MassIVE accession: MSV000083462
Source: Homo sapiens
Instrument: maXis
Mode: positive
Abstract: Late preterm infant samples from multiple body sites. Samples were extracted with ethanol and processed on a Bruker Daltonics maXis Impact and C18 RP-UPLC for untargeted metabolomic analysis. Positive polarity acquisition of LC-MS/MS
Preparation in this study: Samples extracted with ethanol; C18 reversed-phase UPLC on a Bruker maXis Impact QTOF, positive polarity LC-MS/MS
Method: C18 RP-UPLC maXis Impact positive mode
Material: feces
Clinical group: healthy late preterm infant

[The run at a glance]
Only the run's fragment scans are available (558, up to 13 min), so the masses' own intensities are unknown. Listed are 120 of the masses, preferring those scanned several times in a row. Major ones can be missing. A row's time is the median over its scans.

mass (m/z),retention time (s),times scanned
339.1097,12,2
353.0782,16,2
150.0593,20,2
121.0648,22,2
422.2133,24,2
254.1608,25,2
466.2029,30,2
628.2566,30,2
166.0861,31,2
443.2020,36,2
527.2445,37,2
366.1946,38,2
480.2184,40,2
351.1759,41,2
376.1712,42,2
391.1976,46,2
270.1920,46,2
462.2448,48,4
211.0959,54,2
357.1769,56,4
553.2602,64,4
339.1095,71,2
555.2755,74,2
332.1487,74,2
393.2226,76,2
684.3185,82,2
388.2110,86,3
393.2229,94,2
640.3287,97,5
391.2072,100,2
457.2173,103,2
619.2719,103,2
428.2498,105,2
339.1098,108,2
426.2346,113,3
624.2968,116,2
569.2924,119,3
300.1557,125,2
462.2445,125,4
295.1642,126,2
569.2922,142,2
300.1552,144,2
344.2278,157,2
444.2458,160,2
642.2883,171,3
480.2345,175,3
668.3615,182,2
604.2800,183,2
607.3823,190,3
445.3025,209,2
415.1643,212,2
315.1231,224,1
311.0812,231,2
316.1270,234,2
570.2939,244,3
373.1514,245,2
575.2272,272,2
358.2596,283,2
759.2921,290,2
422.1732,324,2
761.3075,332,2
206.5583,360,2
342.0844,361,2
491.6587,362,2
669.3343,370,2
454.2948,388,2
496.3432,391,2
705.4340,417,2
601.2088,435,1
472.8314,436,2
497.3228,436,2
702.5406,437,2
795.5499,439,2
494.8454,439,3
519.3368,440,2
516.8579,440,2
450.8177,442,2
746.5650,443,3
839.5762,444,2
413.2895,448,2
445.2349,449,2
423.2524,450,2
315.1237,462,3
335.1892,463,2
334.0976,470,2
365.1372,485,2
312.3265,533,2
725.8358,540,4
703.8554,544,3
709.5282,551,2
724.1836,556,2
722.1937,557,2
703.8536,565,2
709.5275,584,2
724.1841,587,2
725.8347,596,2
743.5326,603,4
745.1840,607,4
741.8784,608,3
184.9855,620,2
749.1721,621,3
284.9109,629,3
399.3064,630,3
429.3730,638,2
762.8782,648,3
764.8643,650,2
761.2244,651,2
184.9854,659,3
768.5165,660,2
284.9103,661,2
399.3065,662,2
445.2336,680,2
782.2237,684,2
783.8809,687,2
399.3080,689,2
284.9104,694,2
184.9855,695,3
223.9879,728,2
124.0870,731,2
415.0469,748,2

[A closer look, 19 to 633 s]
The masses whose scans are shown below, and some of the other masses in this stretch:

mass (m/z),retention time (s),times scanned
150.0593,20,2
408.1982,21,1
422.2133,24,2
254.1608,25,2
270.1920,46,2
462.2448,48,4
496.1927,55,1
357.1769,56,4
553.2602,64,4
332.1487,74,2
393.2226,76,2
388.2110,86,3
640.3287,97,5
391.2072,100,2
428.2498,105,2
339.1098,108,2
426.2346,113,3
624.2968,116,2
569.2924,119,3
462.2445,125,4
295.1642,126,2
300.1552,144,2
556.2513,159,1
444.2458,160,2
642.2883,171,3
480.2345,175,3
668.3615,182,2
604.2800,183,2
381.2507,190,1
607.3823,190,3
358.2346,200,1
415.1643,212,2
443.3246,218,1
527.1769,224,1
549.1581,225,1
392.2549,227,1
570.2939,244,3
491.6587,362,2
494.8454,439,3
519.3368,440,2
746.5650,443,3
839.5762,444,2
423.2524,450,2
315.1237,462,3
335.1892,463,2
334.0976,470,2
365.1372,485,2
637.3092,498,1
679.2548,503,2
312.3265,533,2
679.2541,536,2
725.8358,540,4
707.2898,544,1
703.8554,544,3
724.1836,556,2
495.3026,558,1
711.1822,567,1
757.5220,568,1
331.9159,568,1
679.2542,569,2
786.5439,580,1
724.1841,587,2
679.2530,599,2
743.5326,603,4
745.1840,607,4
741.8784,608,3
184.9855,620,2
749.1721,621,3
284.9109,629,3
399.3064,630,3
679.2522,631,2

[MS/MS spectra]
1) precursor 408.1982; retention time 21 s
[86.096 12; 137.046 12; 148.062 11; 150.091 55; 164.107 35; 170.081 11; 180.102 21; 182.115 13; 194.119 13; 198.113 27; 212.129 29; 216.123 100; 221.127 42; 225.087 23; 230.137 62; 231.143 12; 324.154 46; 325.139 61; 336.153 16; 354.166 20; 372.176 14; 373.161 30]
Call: Likely formula C16H29N3O9 ([M+H]+, ion C16H30N3O9+). Estimated probability 0.90. Likely class: Carboxylic acids and derivatives. This scan alone may not settle the call.
Structure candidates for C16H29N3O9 [M+H]+, most likely first:
- CCC(C)C(NCC1(O)OCC(O)C(O)C1O)C(=O)NC(CC(N)=O)C(=O)O (8%)
- CC(C)CC(NCC(=O)C(O)C(O)C(O)CO)C(=O)NC(CC(N)=O)C(=O)O (in silico) (5%)
- something else (87%)
Annotated peaks:
- 86.096: C5H12N+
- 137.046: C4H9O5+
- 148.062: C5H10NO4+
- 150.091: C9H12NO+
- 164.107: C10H14NO+
- 170.081: C8H12NO3+
- 180.102: C10H14NO2+
- 182.115: C5H16N3O4+
- 194.119: C11H16NO2+
- 198.113: C10H16NO3+
- 212.129: C11H18NO3+ loss of C5H12N2O6
- 216.123: C10H18NO4+ loss of C6H12N2O5
- 221.127: C12H17N2O2+
- 230.137: C11H20NO4+ loss of C5H10N2O5
- 325.139: C15H21N2O6+
- 354.166: C16H24N3O6+ loss of 3 H2O
- 372.176: C16H26N3O7+ loss of 2 H2O
- 373.161: C16H25N2O8+ loss of H2O + NH3

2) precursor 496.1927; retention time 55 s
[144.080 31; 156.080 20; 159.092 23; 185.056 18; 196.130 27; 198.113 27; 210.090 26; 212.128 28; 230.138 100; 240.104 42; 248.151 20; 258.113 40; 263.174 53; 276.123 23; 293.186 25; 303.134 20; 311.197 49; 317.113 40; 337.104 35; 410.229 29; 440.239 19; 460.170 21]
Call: Best ion formula, uncertain: C22H30N3O10+. Estimated probability 0.54.
Annotated peaks:
- 144.080: C10H10N+
- 156.080: C11H10N+
- 159.092: C10H11N2+
- 185.056: C7H9N2O4+
- 196.130: C6H18N3O4+
- 198.113: C10H16NO3+
- 210.090: C14H12NO+
- 212.128: C11H18NO3+
- 230.138: C11H20NO4+
- 240.104: C15H14NO2+
- 248.151: C11H22NO5+
- 258.113: C15H16NO3+
- 263.174: C15H23N2O2+
- 276.123: C15H18NO4+
- 293.186: C16H25N2O3+
- 303.134: C16H19N2O4+ loss of C6H11NO6
- 311.197: C16H27N2O4+ loss of C6H3NO6
- 317.113: C16H17N2O5+ loss of C6H13NO5
- 460.170: C22H26N3O8+ loss of 2 H2O

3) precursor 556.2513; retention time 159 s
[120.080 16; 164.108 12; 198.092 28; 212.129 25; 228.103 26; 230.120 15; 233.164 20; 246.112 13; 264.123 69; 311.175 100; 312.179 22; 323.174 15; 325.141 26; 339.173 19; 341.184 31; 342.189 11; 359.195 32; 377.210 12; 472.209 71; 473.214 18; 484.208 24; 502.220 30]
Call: Mass differences fit 3 H2O to 502.220. Tentative formulas, best first: C30H38NO9+, score 0.49; C28H39NNaO9+, score 0.13.

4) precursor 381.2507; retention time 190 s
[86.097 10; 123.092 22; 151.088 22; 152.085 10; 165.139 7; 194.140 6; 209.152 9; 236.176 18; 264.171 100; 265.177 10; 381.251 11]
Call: Small ions: 86.097 C5H12N+. Tentative formulas, best first: C19H33N4O4+, score 0.13.

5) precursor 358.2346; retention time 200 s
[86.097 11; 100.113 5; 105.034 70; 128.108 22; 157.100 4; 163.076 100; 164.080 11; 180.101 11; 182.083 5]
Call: Small ions: 86.097 C5H12N+. Tentative formulas, best first: C17H32N3O5+, score 0.22.

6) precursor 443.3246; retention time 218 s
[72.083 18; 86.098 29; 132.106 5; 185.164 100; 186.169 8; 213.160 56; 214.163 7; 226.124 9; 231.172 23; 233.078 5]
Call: Likely formula C22H42N4O5 ([M+H]+, ion C22H43N4O5+). This scan alone may not settle the call. Estimated probability 0.84.
Annotated peaks:
- 72.083: C4H10N+
- 86.098: C5H12N+
- 185.164: C10H21N2O+
- 213.160: C11H21N2O2+
- 226.124: C15H16NO+
- 231.172: C11H23N2O3+

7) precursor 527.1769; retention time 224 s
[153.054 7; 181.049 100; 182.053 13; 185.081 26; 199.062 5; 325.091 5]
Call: Tentatively COc1cc(C(=O)OCC2OC(Oc3cc(OC)c(OC)c(OC)c3)C(O)C(O)C2O)cc(OC)c1O or a related isomer (C24H30O13, [M+H]+). Estimated probability 0.53. Likely class: Tannins.
Structure candidates for C24H30O13 [M+H]+, most likely first:
- COc1cc(C(=O)OCC2OC(Oc3cc(OC)c(OC)c(OC)c3)C(O)C(O)C2O)cc(OC)c1O (12%)
- COc1cc(OC)c(OC2OC(COC(=O)c3cc(OC)c(O)c(OC)c3)C(O)C(O)C2O)c(OC)c1 (in silico) (4%)
- something else (84%)
Annotated peaks:
- 153.054: C8H9O3+
- 181.049: C9H9O4+
- 185.081: C9H13O4+
- 199.062: C9H11O5+
- 325.091: C15H17O8+

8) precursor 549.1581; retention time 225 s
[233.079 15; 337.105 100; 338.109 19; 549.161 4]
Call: Comes out with scan 7, and the two masses fit one molecule, C24H30O13, as [M+H]+ there and [M+Na]+ here. Tentatively COc1cc(C(=O)OCC2OC(Oc3cc(OC)c(OC)c(OC)c3)C(O)C(O)C2O)cc(OC)c1O or a related isomer (C24H30O13, [M+Na]+). Another ion of the same compound would help confirm this. Estimated probability 0.52.
Annotated peaks:
- 337.105: C18H18NaO5+
- 549.161: precursor

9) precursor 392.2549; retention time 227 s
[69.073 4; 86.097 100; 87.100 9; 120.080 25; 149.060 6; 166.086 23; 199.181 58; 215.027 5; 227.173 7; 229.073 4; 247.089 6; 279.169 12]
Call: Tentatively Leu-Leu-Phe, CC(C)CC(N)C(=O)NC(CC(C)C)C(=O)NC(Cc1ccccc1)C(=O)O or a related isomer (C21H33N3O4, [M+H]+). Estimated probability 0.52. Likely class: Polypeptides. This scan alone may not settle the call.
Structure candidates for C21H33N3O4 [M+H]+, most likely first:
- Leu-Leu-Phe, CC(C)CC(N)C(=O)NC(CC(C)C)C(=O)NC(Cc1ccccc1)C(=O)O (19%)
- Ile-Leu-Phe, CCC(C)C(N)C(=O)NC(CC(C)C)C(=O)NC(Cc1ccccc1)C(=O)O (5%)
- Leu-Ile-Phe, CCC(C)C(NC(=O)C(N)CC(C)C)C(=O)NC(Cc1ccccc1)C(=O)O (4%)
- Ile-Ile-Phe, CCC(C)C(N)C(=O)NC(C(=O)NC(Cc1ccccc1)C(=O)O)C(C)CC (3%)
- something else (69%)
Annotated peaks:
- 86.097: C5H12N+
- 120.080: C8H10N+
- 149.060: C9H9O2+
- 166.086: C9H12NO2+
- 199.181: C11H23N2O+ loss of C10H11NO3
- 227.173: C12H23N2O2+ loss of C9H11NO2
- 279.169: C15H23N2O3+ loss of C6H11NO

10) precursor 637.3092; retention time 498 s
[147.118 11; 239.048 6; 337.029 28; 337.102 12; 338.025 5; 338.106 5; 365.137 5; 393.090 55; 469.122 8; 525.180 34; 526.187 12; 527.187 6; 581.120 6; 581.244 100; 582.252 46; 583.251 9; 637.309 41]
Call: Mass differences fit C4H8 to 581.244. Small ions: 147.118 C11H15+.

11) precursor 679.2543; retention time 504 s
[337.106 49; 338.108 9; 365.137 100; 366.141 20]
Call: Tentative formulas, best first: C40H39O10+, score 0.15.

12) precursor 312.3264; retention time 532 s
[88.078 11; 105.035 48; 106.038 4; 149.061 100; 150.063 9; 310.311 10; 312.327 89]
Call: The ion is C20H42NO+. This scan alone may not settle the call. Some main peaks are unassigned, so the spectrum may be mixed.

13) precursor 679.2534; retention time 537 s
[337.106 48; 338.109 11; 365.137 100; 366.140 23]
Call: Tentative formulas, best first: C40H39O10+, score 0.15.

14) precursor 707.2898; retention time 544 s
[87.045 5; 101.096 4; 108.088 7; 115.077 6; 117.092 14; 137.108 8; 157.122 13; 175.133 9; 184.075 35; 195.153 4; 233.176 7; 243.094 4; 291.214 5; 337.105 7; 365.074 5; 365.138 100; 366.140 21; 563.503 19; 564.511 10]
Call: Small ions: 115.077 C6H11O2+, 87.045 C4H7O2+. Tentative formulas, best first: C28H52O18P+, score 0.18.

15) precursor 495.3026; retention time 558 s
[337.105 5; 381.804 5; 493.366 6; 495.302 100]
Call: The ion is C29H45NaO3P+. Another ion of the same compound would help confirm this.

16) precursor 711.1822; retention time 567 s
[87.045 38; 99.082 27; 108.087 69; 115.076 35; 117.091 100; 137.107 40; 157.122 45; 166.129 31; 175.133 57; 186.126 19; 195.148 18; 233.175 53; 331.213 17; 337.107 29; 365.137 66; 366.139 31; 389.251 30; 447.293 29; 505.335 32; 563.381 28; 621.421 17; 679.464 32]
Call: Small ions: 87.045 C4H7O2+.

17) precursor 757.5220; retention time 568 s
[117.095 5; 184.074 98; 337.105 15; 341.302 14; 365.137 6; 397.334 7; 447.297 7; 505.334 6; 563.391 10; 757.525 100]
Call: Best ion formula, uncertain: C42H75N2NaO6P+. Another ion of the same compound would help confirm this. Estimated probability 0.83.
Annotated peaks:
- 341.302: C21H41O3+
- 757.525: precursor

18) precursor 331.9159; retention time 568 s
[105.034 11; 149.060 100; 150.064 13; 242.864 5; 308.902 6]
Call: Tentative formulas, best first: C9H7BrN3O2S2+, score 0.12.

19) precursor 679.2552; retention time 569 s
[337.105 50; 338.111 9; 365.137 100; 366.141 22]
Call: Tentative formulas, best first: C28H43N2O17+, score 0.10.

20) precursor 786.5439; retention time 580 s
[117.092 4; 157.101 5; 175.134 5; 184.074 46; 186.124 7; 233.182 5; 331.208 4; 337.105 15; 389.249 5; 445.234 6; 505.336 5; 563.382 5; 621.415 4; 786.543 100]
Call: Best ion formula, uncertain: C44H78NNaO7P+. Another ion of the same compound would help confirm this. Estimated probability 0.77.
Annotated peaks:
- 117.092: C6H13O2+
- 157.101: C12H13+
- 175.134: C9H19O3+
- 186.124: C11H17NNa+
- 786.543: precursor

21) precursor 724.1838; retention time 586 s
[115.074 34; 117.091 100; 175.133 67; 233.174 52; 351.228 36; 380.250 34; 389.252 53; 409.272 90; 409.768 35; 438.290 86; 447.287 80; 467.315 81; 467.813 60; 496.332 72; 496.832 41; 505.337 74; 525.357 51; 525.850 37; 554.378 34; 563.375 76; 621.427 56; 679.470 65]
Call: Not annotated.

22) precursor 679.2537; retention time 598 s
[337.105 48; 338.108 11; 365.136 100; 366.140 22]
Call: Tentative formulas, best first: C40H39O10+, score 0.14.

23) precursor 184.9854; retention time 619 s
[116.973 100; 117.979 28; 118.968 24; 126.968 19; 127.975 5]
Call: Likely inorganic or metal-containing ion. Estimated probability 0.80.

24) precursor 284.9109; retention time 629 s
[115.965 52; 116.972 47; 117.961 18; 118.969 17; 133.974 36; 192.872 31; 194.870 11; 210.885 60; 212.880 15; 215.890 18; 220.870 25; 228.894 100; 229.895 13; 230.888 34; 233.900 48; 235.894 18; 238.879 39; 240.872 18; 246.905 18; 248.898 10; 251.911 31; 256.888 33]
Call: Likely inorganic or metal-containing ion. Estimated probability 0.80.

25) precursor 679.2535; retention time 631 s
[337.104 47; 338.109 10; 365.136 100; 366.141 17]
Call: Tentative formulas, best first: C40H39O10+, score 0.19.

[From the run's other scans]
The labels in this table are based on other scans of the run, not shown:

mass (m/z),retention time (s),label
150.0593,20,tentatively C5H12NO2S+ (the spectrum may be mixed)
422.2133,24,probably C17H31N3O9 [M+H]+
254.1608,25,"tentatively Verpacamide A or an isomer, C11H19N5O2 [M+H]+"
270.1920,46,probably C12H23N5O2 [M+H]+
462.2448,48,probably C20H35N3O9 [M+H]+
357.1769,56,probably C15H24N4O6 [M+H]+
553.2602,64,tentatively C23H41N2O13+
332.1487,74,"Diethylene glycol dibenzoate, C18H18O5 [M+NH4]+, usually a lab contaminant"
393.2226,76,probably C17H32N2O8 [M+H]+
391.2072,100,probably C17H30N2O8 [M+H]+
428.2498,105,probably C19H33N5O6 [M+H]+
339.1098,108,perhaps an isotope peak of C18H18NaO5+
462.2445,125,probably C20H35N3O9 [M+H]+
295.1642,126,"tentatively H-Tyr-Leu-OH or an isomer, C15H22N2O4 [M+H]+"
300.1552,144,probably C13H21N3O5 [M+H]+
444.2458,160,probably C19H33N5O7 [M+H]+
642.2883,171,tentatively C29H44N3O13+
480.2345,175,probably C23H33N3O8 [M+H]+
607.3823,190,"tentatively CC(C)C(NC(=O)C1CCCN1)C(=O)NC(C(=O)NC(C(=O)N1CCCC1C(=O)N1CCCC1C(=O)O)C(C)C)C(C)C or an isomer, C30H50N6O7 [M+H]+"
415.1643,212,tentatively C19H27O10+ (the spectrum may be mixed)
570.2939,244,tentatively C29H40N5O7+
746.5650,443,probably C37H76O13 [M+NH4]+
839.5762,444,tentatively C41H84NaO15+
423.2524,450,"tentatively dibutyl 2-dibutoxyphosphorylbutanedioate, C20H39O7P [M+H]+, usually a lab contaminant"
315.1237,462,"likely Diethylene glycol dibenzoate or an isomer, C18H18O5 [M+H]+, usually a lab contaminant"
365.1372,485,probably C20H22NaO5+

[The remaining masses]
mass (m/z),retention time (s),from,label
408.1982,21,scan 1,probably C16H29N3O9 [M+H]+
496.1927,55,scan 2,tentatively C22H30N3O10+
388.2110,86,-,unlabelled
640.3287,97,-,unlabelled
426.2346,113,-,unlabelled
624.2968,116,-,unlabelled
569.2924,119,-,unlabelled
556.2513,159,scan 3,unlabelled
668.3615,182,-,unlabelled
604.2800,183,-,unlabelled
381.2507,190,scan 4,unlabelled
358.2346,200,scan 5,unlabelled
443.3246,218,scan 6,probably C22H42N4O5 [M+H]+
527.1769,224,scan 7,"tentatively COc1cc(C(=O)OCC2OC(Oc3cc(OC)c(OC)c(OC)c3)C(O)C(O)C2O)cc(OC)c1O or an isomer, C24H30O13 [M+H]+"
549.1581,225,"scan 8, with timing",probably [M+Na]+ of the molecule that gives 527.1769 (C24H30O13)
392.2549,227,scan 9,"tentatively Leu-Leu-Phe or an isomer, C21H33N3O4 [M+H]+"
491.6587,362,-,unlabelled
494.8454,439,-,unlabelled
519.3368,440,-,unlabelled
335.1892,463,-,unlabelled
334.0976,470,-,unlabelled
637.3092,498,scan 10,unlabelled
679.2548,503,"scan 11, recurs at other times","unlabelled (perhaps background, or a peak's tail)"
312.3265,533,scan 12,probably C20H42NO+ (the spectrum may be mixed)
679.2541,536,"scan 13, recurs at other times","unlabelled (perhaps background, or a peak's tail)"
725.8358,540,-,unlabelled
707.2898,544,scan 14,unlabelled
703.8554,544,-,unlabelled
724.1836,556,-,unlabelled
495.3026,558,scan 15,probably C29H45NaO3P+
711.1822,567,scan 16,unlabelled
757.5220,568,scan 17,tentatively C42H75N2NaO6P+
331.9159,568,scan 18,unlabelled
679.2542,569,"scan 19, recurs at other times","unlabelled (perhaps background, or a peak's tail)"
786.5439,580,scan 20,tentatively C44H78NNaO7P+
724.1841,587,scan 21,unlabelled
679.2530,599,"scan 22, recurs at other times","unlabelled (perhaps background, or a peak's tail)"
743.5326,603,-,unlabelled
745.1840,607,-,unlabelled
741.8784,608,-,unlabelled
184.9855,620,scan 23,probably an inorganic or metal-containing ion
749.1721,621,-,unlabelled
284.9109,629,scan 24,probably an inorganic or metal-containing ion
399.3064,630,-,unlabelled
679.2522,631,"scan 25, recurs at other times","unlabelled (perhaps background, or a peak's tail)"

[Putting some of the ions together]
- At 224 s, 2 masses probably come from one molecule, tentatively COc1cc(C(=O)OCC2OC(Oc3cc(OC)c(OC)c(OC)c3)C(O)C(O)C2O)cc(OC)c1O or an isomer (C24H30O13): 527.1769 [M+H]+ and 549.1581 [M+Na]+.